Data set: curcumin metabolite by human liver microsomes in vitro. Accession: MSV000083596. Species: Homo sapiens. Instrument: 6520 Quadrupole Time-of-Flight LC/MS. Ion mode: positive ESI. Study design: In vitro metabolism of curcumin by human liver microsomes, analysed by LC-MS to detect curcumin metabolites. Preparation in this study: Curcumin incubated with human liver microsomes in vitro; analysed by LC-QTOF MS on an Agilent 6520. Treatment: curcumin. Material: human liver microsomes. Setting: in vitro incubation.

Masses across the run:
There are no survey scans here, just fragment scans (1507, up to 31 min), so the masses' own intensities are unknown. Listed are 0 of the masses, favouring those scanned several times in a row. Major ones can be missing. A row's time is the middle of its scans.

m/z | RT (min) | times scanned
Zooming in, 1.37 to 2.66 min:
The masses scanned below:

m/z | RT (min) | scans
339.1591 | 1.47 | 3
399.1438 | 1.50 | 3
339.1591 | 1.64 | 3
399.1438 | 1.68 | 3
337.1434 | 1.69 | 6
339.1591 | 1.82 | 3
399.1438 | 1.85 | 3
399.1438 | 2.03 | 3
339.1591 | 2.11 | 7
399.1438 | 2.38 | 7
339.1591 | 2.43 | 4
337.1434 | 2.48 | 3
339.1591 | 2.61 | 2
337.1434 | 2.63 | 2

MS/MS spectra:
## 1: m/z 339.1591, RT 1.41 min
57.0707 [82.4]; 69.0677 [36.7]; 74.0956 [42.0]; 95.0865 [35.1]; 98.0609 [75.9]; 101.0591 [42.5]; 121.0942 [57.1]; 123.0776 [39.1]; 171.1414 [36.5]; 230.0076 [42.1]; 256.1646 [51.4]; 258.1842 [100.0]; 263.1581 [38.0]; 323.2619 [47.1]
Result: Low-mass fragments fit 74.0956 C4H12N+, 57.0707 C4H9+.

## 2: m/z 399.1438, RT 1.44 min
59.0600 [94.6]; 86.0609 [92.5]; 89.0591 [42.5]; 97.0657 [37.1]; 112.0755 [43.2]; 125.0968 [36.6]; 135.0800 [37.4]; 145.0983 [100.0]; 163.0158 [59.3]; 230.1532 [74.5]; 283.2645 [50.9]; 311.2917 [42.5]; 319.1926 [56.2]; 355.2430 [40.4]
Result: Low-mass fragments fit 89.0591 C4H9O2+, 59.0600 C2H7N2+. Possible markers: 89.0591 (polyethylene glycol unit).

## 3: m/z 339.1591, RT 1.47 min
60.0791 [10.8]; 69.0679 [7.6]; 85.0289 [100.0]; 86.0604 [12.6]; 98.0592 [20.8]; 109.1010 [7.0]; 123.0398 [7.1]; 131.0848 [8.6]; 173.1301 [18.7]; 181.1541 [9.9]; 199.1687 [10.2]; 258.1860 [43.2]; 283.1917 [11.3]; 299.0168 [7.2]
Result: Low-mass fragments fit 131.0848 C10H11+, 109.1010 C8H13+, 86.0604 C4H8NO+, 85.0289 C4H5O2+. Possible markers: 85.0289 (the acylcarnitine marker).

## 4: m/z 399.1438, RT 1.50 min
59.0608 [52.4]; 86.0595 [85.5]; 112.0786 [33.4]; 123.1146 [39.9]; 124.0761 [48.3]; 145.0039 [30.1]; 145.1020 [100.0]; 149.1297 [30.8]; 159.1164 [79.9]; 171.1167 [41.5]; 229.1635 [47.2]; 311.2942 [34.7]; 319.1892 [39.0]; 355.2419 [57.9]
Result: Low-mass fragments fit 171.1167 C13H15+, 159.1164 C12H15+, 124.0761 C7H10NO+, 86.0595 C4H8NO+, 59.0608 C2H7N2+.

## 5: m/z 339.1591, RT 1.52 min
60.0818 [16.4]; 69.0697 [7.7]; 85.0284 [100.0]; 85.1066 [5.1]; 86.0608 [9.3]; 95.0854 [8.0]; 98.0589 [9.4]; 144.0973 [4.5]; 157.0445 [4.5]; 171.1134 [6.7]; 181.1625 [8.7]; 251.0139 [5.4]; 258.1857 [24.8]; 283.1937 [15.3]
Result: Low-mass fragments fit 95.0854 C7H11+, 86.0608 C4H8NO+, 85.0284 C4H5O2+, 69.0697 C5H9+. Possible markers: 85.0284 (the acylcarnitine marker).

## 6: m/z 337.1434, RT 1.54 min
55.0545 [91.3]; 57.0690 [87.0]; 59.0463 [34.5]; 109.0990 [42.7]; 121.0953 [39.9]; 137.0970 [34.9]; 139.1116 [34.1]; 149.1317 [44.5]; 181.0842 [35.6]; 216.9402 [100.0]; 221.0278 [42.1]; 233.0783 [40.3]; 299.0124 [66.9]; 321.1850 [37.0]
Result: Low-mass fragments fit 149.1317 C11H17+, 139.1116 C9H15O+, 57.0690 C4H9+, 55.0545 C4H7+.

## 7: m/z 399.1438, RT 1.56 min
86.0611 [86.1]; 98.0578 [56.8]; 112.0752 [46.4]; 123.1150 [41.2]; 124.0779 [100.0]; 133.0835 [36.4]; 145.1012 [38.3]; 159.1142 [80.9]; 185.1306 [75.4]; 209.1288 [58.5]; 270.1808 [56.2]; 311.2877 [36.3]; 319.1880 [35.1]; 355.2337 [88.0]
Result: Low-mass fragments fit 145.1012 C11H13+.

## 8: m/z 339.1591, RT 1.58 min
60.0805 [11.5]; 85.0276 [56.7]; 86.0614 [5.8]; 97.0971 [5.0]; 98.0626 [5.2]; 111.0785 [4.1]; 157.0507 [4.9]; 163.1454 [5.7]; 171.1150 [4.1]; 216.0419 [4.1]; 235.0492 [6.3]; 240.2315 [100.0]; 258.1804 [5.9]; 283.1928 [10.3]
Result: Low-mass fragments fit 85.0276 C4H5O2+, 60.0805 C3H10N+. Possible markers: 85.0276 (the acylcarnitine marker).

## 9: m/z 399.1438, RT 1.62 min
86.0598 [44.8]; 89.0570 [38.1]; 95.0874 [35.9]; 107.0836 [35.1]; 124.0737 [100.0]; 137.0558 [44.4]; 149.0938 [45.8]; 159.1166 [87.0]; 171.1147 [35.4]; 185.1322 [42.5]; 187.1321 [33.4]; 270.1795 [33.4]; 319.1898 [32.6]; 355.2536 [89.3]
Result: Low-mass fragments fit 159.1166 C12H15+, 86.0598 C4H8NO+.

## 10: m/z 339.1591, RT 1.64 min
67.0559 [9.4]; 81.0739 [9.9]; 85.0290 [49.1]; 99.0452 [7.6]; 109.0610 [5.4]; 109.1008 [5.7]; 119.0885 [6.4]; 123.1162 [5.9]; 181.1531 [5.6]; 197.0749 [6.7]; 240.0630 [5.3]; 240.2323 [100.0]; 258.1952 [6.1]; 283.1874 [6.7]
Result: Low-mass fragments fit 123.1162 C9H15+, 109.1008 C8H13+, 85.0290 C4H5O2+.

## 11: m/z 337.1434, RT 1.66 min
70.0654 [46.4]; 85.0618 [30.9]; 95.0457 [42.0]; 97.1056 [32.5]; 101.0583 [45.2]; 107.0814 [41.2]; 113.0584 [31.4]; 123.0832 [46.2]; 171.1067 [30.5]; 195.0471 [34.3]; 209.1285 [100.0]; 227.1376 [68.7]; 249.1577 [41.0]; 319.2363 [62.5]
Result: Tentative composition C13H25N2O6S+. This spectrum alone may not be enough to confirm it. Estimated probability 0.58.

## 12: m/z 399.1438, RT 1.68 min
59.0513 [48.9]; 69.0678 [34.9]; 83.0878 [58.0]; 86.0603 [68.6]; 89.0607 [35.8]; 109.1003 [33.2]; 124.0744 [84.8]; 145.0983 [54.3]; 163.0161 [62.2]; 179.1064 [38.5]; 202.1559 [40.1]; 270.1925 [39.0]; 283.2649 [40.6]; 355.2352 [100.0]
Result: Low-mass fragments fit 109.1003 C8H13+, 86.0603 C4H8NO+.

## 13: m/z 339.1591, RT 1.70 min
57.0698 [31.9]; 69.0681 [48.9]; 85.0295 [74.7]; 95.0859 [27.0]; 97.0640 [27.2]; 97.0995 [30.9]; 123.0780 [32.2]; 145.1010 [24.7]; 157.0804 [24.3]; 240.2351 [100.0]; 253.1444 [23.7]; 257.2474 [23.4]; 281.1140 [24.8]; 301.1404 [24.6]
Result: Low-mass fragments fit 145.1010 C11H13+, 95.0859 C7H11+, 57.0698 C4H9+.

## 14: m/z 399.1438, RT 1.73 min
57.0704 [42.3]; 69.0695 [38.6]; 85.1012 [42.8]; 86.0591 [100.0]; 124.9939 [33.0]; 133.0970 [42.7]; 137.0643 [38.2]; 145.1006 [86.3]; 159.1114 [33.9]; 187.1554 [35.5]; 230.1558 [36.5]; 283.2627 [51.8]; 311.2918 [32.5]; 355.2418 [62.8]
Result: Low-mass fragments fit 145.1006 C11H13+, 86.0591 C4H8NO+, 85.1012 C6H13+, 69.0695 C5H9+, 57.0704 C4H9+.

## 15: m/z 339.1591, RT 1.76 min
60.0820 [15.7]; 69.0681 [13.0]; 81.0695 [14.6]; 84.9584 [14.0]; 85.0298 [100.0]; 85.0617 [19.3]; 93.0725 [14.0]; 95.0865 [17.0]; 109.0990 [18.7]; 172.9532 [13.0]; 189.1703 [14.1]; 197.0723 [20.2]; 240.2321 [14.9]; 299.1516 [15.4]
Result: Low-mass fragments fit 81.0695 C6H9+.

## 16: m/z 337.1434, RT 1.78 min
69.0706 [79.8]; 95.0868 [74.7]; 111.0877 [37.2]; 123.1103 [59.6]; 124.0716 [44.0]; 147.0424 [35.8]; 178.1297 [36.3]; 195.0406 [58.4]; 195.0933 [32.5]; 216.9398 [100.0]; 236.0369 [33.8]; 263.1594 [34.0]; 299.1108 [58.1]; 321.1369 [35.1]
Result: Low-mass fragments fit 69.0706 C5H9+.

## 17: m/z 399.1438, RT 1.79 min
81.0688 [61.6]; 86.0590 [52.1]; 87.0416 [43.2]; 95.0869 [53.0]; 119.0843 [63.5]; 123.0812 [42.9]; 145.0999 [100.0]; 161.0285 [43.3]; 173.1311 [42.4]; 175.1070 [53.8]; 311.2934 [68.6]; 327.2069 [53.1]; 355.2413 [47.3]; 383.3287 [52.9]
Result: Low-mass fragments fit 145.0999 C11H13+, 86.0590 C4H8NO+, 81.0688 C6H9+.

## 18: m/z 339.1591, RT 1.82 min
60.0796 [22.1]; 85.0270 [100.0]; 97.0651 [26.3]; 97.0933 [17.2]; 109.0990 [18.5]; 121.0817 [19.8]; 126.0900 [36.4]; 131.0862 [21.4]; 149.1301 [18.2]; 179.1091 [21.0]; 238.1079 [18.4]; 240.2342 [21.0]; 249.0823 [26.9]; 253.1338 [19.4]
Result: Low-mass fragments fit 97.0651 C6H9O+, 60.0796 C3H10N+.

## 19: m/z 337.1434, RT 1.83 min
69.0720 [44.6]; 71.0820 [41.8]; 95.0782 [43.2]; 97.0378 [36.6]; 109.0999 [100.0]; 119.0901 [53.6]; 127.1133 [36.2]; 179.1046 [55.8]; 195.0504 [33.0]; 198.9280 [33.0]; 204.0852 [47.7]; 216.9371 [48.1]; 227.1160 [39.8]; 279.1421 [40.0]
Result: No confident match or formula.

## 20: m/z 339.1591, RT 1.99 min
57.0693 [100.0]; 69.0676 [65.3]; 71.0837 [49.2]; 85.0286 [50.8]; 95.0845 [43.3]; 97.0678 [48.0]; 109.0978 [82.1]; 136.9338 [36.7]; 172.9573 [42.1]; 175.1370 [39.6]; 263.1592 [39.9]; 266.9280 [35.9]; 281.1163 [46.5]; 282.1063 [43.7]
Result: Tentative composition C21H23O4+. Much of the strong signal is not assigned to this ion.

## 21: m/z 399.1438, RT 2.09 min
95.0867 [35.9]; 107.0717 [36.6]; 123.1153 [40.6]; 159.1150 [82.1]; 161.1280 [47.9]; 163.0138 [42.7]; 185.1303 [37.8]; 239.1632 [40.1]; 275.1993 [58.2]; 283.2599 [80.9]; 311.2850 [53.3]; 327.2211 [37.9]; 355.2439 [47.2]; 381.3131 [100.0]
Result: Unassigned.

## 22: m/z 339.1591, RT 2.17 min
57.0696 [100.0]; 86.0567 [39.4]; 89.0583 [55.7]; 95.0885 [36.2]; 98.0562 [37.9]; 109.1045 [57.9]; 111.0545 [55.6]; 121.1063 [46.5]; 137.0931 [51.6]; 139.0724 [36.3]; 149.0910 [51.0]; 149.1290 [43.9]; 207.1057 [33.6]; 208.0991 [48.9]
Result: Tentative composition C21H23O4+. Much of the strong signal is not assigned to this ion.

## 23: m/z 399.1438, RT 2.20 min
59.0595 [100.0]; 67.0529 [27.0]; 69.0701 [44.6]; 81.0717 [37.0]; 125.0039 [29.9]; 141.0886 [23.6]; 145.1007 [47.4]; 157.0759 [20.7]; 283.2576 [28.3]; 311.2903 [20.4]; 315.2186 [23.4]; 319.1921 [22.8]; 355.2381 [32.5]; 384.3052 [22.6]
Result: Low-mass fragments fit 145.1007 C11H13+, 69.0701 C5H9+, 59.0595 C2H7N2+.

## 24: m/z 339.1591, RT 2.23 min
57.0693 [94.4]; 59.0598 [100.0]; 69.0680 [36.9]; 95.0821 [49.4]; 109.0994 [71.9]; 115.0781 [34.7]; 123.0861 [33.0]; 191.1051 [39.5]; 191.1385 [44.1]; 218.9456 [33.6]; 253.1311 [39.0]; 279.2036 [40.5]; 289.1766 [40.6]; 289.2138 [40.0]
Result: Low-mass fragments fit 59.0598 C2H7N2+, 57.0693 C4H9+.

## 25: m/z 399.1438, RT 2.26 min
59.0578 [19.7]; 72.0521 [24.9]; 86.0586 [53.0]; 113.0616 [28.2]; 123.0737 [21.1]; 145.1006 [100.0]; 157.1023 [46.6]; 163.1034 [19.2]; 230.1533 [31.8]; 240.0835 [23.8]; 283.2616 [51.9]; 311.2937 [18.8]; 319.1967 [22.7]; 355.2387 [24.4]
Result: Low-mass fragments fit 145.1006 C11H13+.

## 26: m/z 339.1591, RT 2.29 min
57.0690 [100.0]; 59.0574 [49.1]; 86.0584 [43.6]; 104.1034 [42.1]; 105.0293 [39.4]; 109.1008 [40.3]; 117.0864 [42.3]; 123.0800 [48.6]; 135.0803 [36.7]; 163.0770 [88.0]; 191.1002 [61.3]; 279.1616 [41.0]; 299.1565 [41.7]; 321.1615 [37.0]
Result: Tentative composition C21H23O4+. Much of the strong signal is not assigned to this ion.

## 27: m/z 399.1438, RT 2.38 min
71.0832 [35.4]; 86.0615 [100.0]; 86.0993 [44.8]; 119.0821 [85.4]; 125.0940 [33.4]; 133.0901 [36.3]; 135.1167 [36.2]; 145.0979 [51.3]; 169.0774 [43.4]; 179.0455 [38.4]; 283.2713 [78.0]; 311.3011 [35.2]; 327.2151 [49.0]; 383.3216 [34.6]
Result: Low-mass fragments fit 135.1167 C10H15+.

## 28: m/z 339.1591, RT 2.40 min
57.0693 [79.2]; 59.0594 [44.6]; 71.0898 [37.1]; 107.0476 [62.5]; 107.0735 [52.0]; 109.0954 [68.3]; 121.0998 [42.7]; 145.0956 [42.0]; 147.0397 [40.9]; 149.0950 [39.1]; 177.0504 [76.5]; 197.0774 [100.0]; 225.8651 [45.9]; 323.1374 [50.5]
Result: Low-mass fragments fit 59.0594 C2H7N2+, 57.0693 C4H9+.

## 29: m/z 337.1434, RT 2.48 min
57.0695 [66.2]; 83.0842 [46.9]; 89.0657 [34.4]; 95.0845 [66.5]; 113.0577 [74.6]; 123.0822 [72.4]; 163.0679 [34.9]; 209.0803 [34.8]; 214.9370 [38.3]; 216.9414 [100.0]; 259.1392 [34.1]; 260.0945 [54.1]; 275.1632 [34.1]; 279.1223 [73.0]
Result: Low-mass fragments fit 95.0845 C7H11+, 57.0695 C4H9+.

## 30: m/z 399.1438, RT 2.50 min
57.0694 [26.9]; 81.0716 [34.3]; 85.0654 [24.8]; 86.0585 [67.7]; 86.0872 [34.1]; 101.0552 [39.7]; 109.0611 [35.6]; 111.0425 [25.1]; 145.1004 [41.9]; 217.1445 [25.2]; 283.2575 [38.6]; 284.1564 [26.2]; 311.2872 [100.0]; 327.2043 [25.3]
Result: Low-mass fragments fit 145.1004 C11H13+, 85.0654 C5H9O+, 57.0694 C4H9+.

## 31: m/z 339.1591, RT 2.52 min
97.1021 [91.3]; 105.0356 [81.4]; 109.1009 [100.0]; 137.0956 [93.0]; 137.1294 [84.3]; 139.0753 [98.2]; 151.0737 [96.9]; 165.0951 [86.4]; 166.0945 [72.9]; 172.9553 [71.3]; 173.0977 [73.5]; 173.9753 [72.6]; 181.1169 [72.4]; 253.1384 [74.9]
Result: Tentative composition C21H23O4+. Much of the strong signal is not assigned to this ion.

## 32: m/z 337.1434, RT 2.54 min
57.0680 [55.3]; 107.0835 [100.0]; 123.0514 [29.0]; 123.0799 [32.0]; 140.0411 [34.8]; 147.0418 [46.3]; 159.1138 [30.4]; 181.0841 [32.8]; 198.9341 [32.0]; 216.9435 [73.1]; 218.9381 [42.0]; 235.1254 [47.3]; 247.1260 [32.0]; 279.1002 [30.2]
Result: Tentative composition C21H21O4+. This scan alone may not settle the call. Much of the strong signal is not assigned to this ion.

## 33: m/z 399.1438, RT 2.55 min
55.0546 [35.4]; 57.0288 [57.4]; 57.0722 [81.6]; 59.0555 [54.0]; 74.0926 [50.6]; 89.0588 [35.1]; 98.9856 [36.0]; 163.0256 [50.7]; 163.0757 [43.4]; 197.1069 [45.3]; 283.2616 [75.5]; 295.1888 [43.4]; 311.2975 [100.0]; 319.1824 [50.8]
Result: Tentative composition C22H23O7+. Much of the strong signal is not assigned to this ion.

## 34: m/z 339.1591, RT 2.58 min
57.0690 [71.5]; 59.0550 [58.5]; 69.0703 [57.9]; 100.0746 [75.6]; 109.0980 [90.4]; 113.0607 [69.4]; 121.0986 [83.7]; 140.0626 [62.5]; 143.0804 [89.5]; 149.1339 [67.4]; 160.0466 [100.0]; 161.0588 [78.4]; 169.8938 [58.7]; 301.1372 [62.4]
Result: Tentative composition C21H23O4+. This scan alone may not settle the call. Much of the strong signal is not assigned to this ion.

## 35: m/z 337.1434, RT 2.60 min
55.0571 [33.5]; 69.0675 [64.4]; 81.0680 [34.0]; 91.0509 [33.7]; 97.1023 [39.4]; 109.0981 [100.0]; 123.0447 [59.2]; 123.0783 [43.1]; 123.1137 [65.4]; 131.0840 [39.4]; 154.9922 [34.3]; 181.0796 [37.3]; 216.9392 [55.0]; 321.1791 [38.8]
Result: Tentative composition C21H21O4+. This scan alone may not settle the call. Much of the strong signal is not assigned to this ion.

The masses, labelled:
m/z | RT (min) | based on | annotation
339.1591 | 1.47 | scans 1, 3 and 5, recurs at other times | not assigned (perhaps background, or a peak's tail)
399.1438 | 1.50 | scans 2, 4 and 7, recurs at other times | not assigned (perhaps background, or a peak's tail)
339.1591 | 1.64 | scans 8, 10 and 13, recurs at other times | not assigned (perhaps background, or a peak's tail)
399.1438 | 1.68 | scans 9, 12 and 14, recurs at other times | not assigned (perhaps background, or a peak's tail)
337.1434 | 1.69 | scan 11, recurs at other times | tentatively C13H25N2O6S+ (perhaps background, or a peak's tail)
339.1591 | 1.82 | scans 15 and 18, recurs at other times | not assigned (perhaps background, or a peak's tail)
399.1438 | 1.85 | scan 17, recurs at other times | not assigned (perhaps background, or a peak's tail)
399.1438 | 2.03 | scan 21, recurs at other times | not assigned (perhaps background, or a peak's tail)
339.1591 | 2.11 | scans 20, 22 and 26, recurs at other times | tentatively C21H23O4+ (the spectrum may be mixed) (perhaps background, or a peak's tail)
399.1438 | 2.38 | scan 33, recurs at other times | tentatively C22H23O7+ (the spectrum may be mixed) (perhaps background, or a peak's tail)
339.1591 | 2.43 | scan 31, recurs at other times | tentatively C21H23O4+ (the spectrum may be mixed) (perhaps background, or a peak's tail)
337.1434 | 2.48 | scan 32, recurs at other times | tentatively C21H21O4+ (the spectrum may be mixed) (perhaps background, or a peak's tail)
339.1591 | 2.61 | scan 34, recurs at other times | tentatively C21H23O4+ (the spectrum may be mixed) (perhaps background, or a peak's tail)
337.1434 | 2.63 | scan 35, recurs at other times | tentatively C21H21O4+ (the spectrum may be mixed) (perhaps background, or a peak's tail)